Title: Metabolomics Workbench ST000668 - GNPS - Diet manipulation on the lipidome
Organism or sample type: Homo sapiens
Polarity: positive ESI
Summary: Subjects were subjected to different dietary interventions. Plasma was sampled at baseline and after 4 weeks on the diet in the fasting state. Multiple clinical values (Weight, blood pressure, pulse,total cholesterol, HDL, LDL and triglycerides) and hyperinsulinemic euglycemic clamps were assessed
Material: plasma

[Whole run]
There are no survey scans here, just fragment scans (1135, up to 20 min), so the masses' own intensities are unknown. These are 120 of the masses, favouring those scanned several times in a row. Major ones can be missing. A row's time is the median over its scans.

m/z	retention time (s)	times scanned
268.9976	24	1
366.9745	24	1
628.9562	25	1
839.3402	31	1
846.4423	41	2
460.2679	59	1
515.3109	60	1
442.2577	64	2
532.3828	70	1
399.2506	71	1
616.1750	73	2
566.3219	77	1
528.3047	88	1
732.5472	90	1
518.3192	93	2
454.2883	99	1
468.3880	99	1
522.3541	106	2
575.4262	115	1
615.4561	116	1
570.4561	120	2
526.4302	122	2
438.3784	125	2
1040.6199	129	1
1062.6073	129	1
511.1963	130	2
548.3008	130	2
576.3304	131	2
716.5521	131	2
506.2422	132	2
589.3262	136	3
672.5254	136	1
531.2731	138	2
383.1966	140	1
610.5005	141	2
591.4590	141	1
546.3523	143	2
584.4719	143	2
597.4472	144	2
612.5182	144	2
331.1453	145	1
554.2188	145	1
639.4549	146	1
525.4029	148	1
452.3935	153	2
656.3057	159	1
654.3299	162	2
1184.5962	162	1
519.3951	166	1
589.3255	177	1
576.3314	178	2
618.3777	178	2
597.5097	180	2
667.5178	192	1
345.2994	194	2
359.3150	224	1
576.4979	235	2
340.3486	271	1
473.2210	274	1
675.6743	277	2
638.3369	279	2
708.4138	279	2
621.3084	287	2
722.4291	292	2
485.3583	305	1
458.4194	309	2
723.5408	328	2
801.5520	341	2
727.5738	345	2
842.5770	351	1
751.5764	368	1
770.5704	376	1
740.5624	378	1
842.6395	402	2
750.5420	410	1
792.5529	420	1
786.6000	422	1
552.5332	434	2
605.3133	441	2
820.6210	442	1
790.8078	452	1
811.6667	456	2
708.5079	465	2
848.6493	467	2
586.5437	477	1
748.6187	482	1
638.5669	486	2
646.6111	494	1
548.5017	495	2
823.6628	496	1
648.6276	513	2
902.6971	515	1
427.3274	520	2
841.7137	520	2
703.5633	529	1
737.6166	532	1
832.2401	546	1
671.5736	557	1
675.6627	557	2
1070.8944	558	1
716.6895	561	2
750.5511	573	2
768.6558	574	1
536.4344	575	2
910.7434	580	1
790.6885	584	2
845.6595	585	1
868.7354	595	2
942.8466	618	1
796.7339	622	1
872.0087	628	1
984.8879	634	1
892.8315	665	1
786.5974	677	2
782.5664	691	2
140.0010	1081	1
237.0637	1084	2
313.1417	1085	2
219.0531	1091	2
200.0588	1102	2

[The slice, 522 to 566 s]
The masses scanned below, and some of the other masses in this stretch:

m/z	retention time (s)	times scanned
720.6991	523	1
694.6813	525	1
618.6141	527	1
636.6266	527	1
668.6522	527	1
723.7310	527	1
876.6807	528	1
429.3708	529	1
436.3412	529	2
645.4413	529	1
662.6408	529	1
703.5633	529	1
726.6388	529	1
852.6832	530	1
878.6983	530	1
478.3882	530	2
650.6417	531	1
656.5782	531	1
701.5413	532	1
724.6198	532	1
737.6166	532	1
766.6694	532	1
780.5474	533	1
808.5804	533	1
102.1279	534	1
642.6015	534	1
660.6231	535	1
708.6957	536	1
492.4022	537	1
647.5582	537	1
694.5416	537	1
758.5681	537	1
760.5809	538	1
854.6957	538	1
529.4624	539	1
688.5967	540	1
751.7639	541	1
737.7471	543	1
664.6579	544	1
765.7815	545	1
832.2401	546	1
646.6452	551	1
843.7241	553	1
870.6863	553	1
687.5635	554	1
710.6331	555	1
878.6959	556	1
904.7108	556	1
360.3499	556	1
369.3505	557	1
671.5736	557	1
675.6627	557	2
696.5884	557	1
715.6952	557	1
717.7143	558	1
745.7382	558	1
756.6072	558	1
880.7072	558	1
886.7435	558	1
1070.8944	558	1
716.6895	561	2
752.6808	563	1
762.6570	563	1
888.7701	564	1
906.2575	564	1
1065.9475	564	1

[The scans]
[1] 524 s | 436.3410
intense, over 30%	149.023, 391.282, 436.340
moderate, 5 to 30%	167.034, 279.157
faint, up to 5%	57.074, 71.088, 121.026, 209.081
C26H46NO4+; most likely C26H42O4 as [M+NH4]+. No structure assigned. Class: Benzene and substituted derivatives. A better scan would help confirm this.
Annotated peaks:
  149.023 C8H5O3+
  167.034 C8H7O4+
  391.282 C24H39O4+ (loss of C2H7N)
  436.340 precursor

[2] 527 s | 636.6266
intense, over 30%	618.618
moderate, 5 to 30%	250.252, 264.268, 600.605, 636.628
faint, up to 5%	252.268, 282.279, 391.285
The ion is C41H82NO3+. Class: Sphingolipids.
Annotated peaks:
  250.252 C17H32N+
  264.268 C18H34N+
  282.279 C18H36NO+
  600.605 C41H78NO+ (loss of 2 H2O)
  618.618 C41H80NO2+ (loss of H2O)
  636.628 precursor

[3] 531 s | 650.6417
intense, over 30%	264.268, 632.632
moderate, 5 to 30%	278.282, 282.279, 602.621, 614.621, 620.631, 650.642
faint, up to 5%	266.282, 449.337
Cer 42:1;O2, C42H83NO3, [M+H]+; ceramide by its class-specific fragments.
Annotated peaks:
  264.268 C18H34N+
  278.282 C19H36N+
  282.279 C18H36NO+
  602.621 C41H80NO+ (loss of CH4O2)
  614.621 C42H80NO+ (loss of 2 H2O)
  620.631 C41H82NO2+ (loss of CH2O)
  632.632 C42H82NO2+ (loss of H2O)
  650.642 precursor

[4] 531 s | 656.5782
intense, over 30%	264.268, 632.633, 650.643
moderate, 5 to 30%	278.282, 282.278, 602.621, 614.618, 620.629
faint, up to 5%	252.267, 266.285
Tentative composition C39H78NO6+. Much of the strong signal is not assigned to this ion.

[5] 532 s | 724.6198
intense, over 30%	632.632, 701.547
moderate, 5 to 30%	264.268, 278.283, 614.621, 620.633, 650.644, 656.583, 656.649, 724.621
Tentative composition C47H82NO4+. A better scan would help confirm this.

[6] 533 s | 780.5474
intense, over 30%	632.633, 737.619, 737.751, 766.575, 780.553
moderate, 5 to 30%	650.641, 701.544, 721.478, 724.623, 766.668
Tentative composition C44H79NO8P+. A better scan would help confirm this. Much of the strong signal is not assigned to this ion.

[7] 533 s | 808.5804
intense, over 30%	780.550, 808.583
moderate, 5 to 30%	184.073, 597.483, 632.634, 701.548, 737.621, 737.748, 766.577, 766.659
Tentatively the lipid PC 36:2 (C44H84NO8P, [M+Na]+).
Annotated peaks:
  766.577 C44H81NO7P+
  780.550 C42H80NNaO8P+ (loss of C2H4)
  808.583 precursor

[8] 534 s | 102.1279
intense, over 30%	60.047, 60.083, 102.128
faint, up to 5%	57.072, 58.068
Tentative composition C6H16N+.

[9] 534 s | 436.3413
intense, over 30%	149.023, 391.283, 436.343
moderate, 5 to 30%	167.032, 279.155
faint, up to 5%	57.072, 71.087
C26H46NO4+; most likely C26H42O4 as [M+NH4]+. No structure assigned. A better scan would help confirm this.
Ranked candidates for C26H42O4 [M+NH4]+:
  Dinonyl phthalate, CCCCCCCCCOC(=O)c1ccccc1C(=O)OCCCCCCCCC (0.10)
  Octyl decyl phthalate, CCCCCCCCCCOC(=O)c1ccccc1C(=O)OCCCCCCCC (0.05)
  1-O-heptyl 2-O-undecyl benzene-1,2-dicarboxylate, CCCCCCCCCCCOC(=O)c1ccccc1C(=O)OCCCCCCC (0.03)
  bis(2-ethylheptyl) benzene-1,2-dicarboxylate, CCCCCC(CC)COC(=O)c1ccccc1C(=O)OCC(CC)CCCCC (0.03)
  other (0.79)
Annotated peaks:
  149.023 C8H5O3+
  391.283 C24H39O4+ (loss of C2H7N)
  436.343 precursor

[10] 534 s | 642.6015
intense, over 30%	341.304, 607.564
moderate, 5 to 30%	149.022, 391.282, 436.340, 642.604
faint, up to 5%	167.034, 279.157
Fragments are those of a diacylglycerol. Mass fits DG 18:0_18:0, C39H76O5, as [M+NH4]+.
Annotated peaks:
  341.304 C21H41O3+
  607.564 C39H75O4+ (loss of H2O + NH3)
  642.604 precursor

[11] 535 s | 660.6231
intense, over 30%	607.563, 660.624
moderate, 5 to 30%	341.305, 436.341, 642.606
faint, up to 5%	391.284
Tentative composition C41H83NNaO3+. Another ion of the same compound would help confirm this.

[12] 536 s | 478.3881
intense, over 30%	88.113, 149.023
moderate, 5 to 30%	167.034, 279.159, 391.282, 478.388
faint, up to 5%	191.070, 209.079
Tentative composition C29H52NO4+.
Annotated peaks:
  88.113 C5H14N+
  149.023 C8H5O3+
  167.034 C8H7O4+
  191.070 C11H11O3+
  279.159 C16H23O4+
  391.282 C24H39O4+ (loss of C5H13N)
  478.388 precursor

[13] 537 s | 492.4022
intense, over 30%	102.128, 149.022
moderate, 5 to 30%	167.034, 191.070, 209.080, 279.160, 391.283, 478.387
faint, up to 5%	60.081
The ion is C30H54NO4+.
Annotated peaks:
  102.128 C6H16N+
  149.022 C8H5O3+
  167.034 C8H7O4+
  191.070 C11H11O3+
  209.080 C11H13O4+
  279.160 C16H23O4+
  391.283 C24H39O4+
  478.387 C29H52NO4+ (loss of CH2)

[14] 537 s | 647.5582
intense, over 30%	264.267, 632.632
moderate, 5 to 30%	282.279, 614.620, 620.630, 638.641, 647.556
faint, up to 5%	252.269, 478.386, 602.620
Comes out with scan 10, and together they fit one molecule, C39H76O5, as [M+NH4]+ there and [M+Na]+ here. The ion is then C39H76NaO5+.

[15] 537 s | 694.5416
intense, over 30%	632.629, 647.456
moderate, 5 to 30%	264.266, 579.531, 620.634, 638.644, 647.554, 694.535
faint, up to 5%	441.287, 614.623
Tentative composition C37H77NO8P+. A better scan would help confirm this. Much of the strong signal is not assigned to this ion.

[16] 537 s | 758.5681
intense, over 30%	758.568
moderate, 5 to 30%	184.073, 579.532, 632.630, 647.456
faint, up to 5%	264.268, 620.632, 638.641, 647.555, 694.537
Fragments are those of a phosphatidylcholine. Mass fits PC 34:2, C42H80NO8P, as [M+H]+.
Annotated peaks:
  184.073 C5H15NO4P+
  264.268 C18H34N+
  579.532 C37H71O4+
  647.555 C41H76O3P+
  694.537 C37H77NO8P+ (loss of C5H4)
  758.568 precursor

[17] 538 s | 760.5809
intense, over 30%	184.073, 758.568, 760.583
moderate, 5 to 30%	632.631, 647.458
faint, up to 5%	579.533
The ion is C42H83NO8P+.

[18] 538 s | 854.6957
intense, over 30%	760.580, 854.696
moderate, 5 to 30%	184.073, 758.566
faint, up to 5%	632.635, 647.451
Tentative composition C50H97NO7P+.

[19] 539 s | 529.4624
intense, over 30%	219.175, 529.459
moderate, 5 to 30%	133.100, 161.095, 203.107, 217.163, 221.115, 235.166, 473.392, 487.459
C35H61O3+; most likely C35H60O3 as [M+H]+. No structure assigned. A better scan would help confirm this.
Ranked candidates for C35H60O3 [M+H]+:
  CCCCCCCCCCCCCCCCCCOC(=O)C=Cc1cc(C(C)(C)C)c(O)c(C(C)(C)C)c1 (0.37)
  other (0.63)
Annotated peaks:
  133.100 C10H13+
  161.095 C11H13O+
  203.107 C13H15O2+
  219.175 C15H23O+
  529.459 precursor

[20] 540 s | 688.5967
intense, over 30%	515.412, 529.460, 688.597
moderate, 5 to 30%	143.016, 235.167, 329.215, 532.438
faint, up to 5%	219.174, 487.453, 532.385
Formula candidates: C42H78N3O4+, score 0.19.

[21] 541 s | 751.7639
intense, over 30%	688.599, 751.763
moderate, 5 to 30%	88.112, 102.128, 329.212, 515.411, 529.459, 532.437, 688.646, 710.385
By mass alone: 102.128 C6H16N+, 88.112 C5H14N+.

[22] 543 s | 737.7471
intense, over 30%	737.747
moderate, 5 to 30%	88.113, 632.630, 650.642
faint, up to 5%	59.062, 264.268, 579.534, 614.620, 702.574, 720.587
Formula candidates: C47H97N2O3+, score 0.29. By mass alone: 88.113 C5H14N+.

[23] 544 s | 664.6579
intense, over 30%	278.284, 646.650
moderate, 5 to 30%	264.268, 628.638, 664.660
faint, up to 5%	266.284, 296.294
C43H86NO3+; most likely C43H85NO3 as [M+H]+. No structure assigned.
Annotated peaks:
  264.268 C18H34N+
  278.284 C19H36N+
  296.294 C19H38NO+
  628.638 C43H82NO+ (loss of 2 H2O)
  646.650 C43H84NO2+ (loss of H2O)
  664.660 precursor

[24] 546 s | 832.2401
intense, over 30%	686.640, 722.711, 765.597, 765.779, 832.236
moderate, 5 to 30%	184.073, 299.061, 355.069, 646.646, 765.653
Reads as siloxane background ion. A better scan would help confirm this.

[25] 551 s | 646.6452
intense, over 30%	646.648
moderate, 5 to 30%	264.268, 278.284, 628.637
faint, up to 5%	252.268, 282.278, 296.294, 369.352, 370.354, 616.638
Fragments are those of a ceramide. Mass fits Cer 43:1;O2, C43H85NO3, as [M+H-H2O]+. Sum composition; the individual chains are not resolved.
Annotated peaks:
  252.268 C17H34N+
  264.268 C18H34N+
  278.284 C19H36N+
  282.278 C18H36NO+
  296.294 C19H38NO+
  616.638 C42H82NO+ (loss of CH2O)
  628.637 C43H82NO+ (loss of H2O)
  646.648 precursor

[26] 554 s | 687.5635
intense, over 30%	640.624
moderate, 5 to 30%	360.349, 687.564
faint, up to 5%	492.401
Tentative composition C45H76NaO3+. Another ion of the same compound would help confirm this. Much of the strong signal is not assigned to this ion.

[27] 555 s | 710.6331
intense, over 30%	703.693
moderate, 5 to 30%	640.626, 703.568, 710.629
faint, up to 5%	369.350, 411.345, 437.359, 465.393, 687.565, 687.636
Tentative composition C43H84NO6+. A better scan would help confirm this. Much of the strong signal is not assigned to this ion.

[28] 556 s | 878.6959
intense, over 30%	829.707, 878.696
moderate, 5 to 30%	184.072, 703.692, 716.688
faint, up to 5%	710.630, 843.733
Tentative composition C52H97NO7P+. A better scan would help confirm this.
Annotated peaks:
  184.072 C5H15NO4P+
  703.692 C47H91O3+
  716.688 C47H90NO3+
  878.696 precursor

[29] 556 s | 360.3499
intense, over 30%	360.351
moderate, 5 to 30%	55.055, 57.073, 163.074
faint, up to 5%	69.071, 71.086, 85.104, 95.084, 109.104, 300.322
By mass alone: 71.086 C5H11+.

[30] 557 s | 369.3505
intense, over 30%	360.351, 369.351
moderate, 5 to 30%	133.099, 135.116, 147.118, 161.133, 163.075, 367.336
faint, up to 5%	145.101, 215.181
The ion is C27H45+. A better scan would help confirm this.

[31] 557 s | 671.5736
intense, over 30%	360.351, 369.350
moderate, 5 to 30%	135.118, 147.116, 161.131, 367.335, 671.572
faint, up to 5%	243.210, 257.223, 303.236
Tentatively the lipid CE 20:5 (C47H74O2, [M+H]+).
Annotated peaks:
  147.116 C11H15+
  243.210 C18H27+
  367.335 C27H43+
  369.350 C27H45+
  671.572 precursor

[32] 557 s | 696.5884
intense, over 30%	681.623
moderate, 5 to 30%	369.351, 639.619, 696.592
Tentative composition C45H78NO4+. A better scan would help confirm this. Much of the strong signal is not assigned to this ion.

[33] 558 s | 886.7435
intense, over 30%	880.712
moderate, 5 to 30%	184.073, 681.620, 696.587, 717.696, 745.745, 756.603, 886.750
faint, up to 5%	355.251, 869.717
Tentative composition C55H100NO7+. A better scan would help confirm this. Much of the strong signal is not assigned to this ion.

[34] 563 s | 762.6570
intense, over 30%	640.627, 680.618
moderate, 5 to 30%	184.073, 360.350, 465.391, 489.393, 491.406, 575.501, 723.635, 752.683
Tentative composition C47H88NO6+.
Annotated peaks:
  465.391 C29H53O4+
  489.393 C31H53O4+
  491.406 C31H55O4+
  575.501 C37H67O4+
  640.627 C40H82NO4+
  680.618 C42H82NO5+ (loss of C5H6O)

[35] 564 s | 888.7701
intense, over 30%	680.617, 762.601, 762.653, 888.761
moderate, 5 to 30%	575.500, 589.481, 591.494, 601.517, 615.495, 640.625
Tentative composition C55H102NO7+. A better scan would help confirm this.
Annotated peaks:
  575.500 C37H67O4+
  589.481 C37H65O5+
  591.494 C37H67O5+
  601.517 C39H69O4+
  615.495 C39H67O5+
  640.625 C40H82NO4+
  680.617 C42H82NO5+
  888.761 precursor

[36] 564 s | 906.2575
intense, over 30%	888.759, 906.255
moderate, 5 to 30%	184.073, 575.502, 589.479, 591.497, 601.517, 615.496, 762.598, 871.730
Reads as siloxane background ion. A better scan would help confirm this.

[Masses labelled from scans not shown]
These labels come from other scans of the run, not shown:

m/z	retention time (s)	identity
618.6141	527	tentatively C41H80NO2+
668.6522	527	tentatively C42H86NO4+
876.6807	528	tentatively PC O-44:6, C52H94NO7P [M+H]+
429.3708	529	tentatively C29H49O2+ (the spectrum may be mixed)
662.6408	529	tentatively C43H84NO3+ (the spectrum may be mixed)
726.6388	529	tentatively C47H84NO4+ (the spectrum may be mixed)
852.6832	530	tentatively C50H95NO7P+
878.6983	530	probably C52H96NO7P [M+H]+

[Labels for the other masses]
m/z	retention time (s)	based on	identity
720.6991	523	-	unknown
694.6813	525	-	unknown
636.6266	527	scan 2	C41H82NO3+
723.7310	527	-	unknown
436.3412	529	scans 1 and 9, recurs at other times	probably C26H42O4 [M+NH4]+ (perhaps background, or a peak's tail)
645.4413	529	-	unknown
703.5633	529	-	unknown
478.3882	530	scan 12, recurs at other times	tentatively C29H52NO4+ (perhaps background, or a peak's tail)
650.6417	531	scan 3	Cer 42:1;O2, C42H83NO3 [M+H]+
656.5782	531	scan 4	tentatively C39H78NO6+ (the spectrum may be mixed)
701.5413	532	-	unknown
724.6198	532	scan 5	tentatively C47H82NO4+
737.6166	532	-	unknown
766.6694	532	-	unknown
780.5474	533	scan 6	tentatively C44H79NO8P+ (the spectrum may be mixed)
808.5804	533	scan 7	tentatively PC 36:2, C44H84NO8P [M+Na]+
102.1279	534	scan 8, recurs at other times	tentatively C6H16N+ (perhaps background, or a peak's tail)
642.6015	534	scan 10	DG 18:0_18:0, C39H76O5 [M+NH4]+
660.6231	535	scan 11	tentatively C41H83NNaO3+
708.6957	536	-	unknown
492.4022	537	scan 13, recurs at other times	C30H54NO4+ (perhaps background, or a peak's tail)
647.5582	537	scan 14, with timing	probably [M+Na]+ of the molecule that gives 642.6015 (DG 18:0_18:0)
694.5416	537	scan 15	tentatively C37H77NO8P+ (the spectrum may be mixed)
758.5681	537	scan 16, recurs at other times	PC 34:2, C42H80NO8P [M+H]+ (perhaps background, or a peak's tail)
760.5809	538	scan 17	probably C42H83NO8P+
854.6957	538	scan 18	tentatively C50H97NO7P+
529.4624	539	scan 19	probably C35H60O3 [M+H]+
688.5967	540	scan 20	unknown
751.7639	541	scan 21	unknown
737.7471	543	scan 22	unknown
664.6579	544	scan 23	probably C43H85NO3 [M+H]+
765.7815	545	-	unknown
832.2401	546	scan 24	probably a siloxane background ion
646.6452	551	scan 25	Cer 43:1;O2, C43H85NO3 [M+H-H2O]+
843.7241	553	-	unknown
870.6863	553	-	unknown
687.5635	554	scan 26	tentatively C45H76NaO3+ (the spectrum may be mixed)
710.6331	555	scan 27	tentatively C43H84NO6+ (the spectrum may be mixed)
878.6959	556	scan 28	tentatively C52H97NO7P+
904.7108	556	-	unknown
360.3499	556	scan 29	unknown
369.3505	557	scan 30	probably C27H45+
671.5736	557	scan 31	tentatively CE 20:5, C47H74O2 [M+H]+
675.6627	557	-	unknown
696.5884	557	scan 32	tentatively C45H78NO4+ (the spectrum may be mixed)
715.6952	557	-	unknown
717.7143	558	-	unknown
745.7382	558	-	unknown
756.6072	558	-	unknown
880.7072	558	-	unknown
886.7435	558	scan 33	tentatively C55H100NO7+ (the spectrum may be mixed)
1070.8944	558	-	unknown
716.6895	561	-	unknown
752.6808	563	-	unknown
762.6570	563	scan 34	tentatively C47H88NO6+
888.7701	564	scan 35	tentatively C55H102NO7+
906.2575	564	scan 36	probably a siloxane background ion
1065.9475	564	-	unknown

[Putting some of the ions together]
- At 534 s, 2 masses probably come from one molecule, DG 18:0_18:0 (C39H76O5): 642.6015 [M+NH4]+ and 647.5582 [M+Na]+.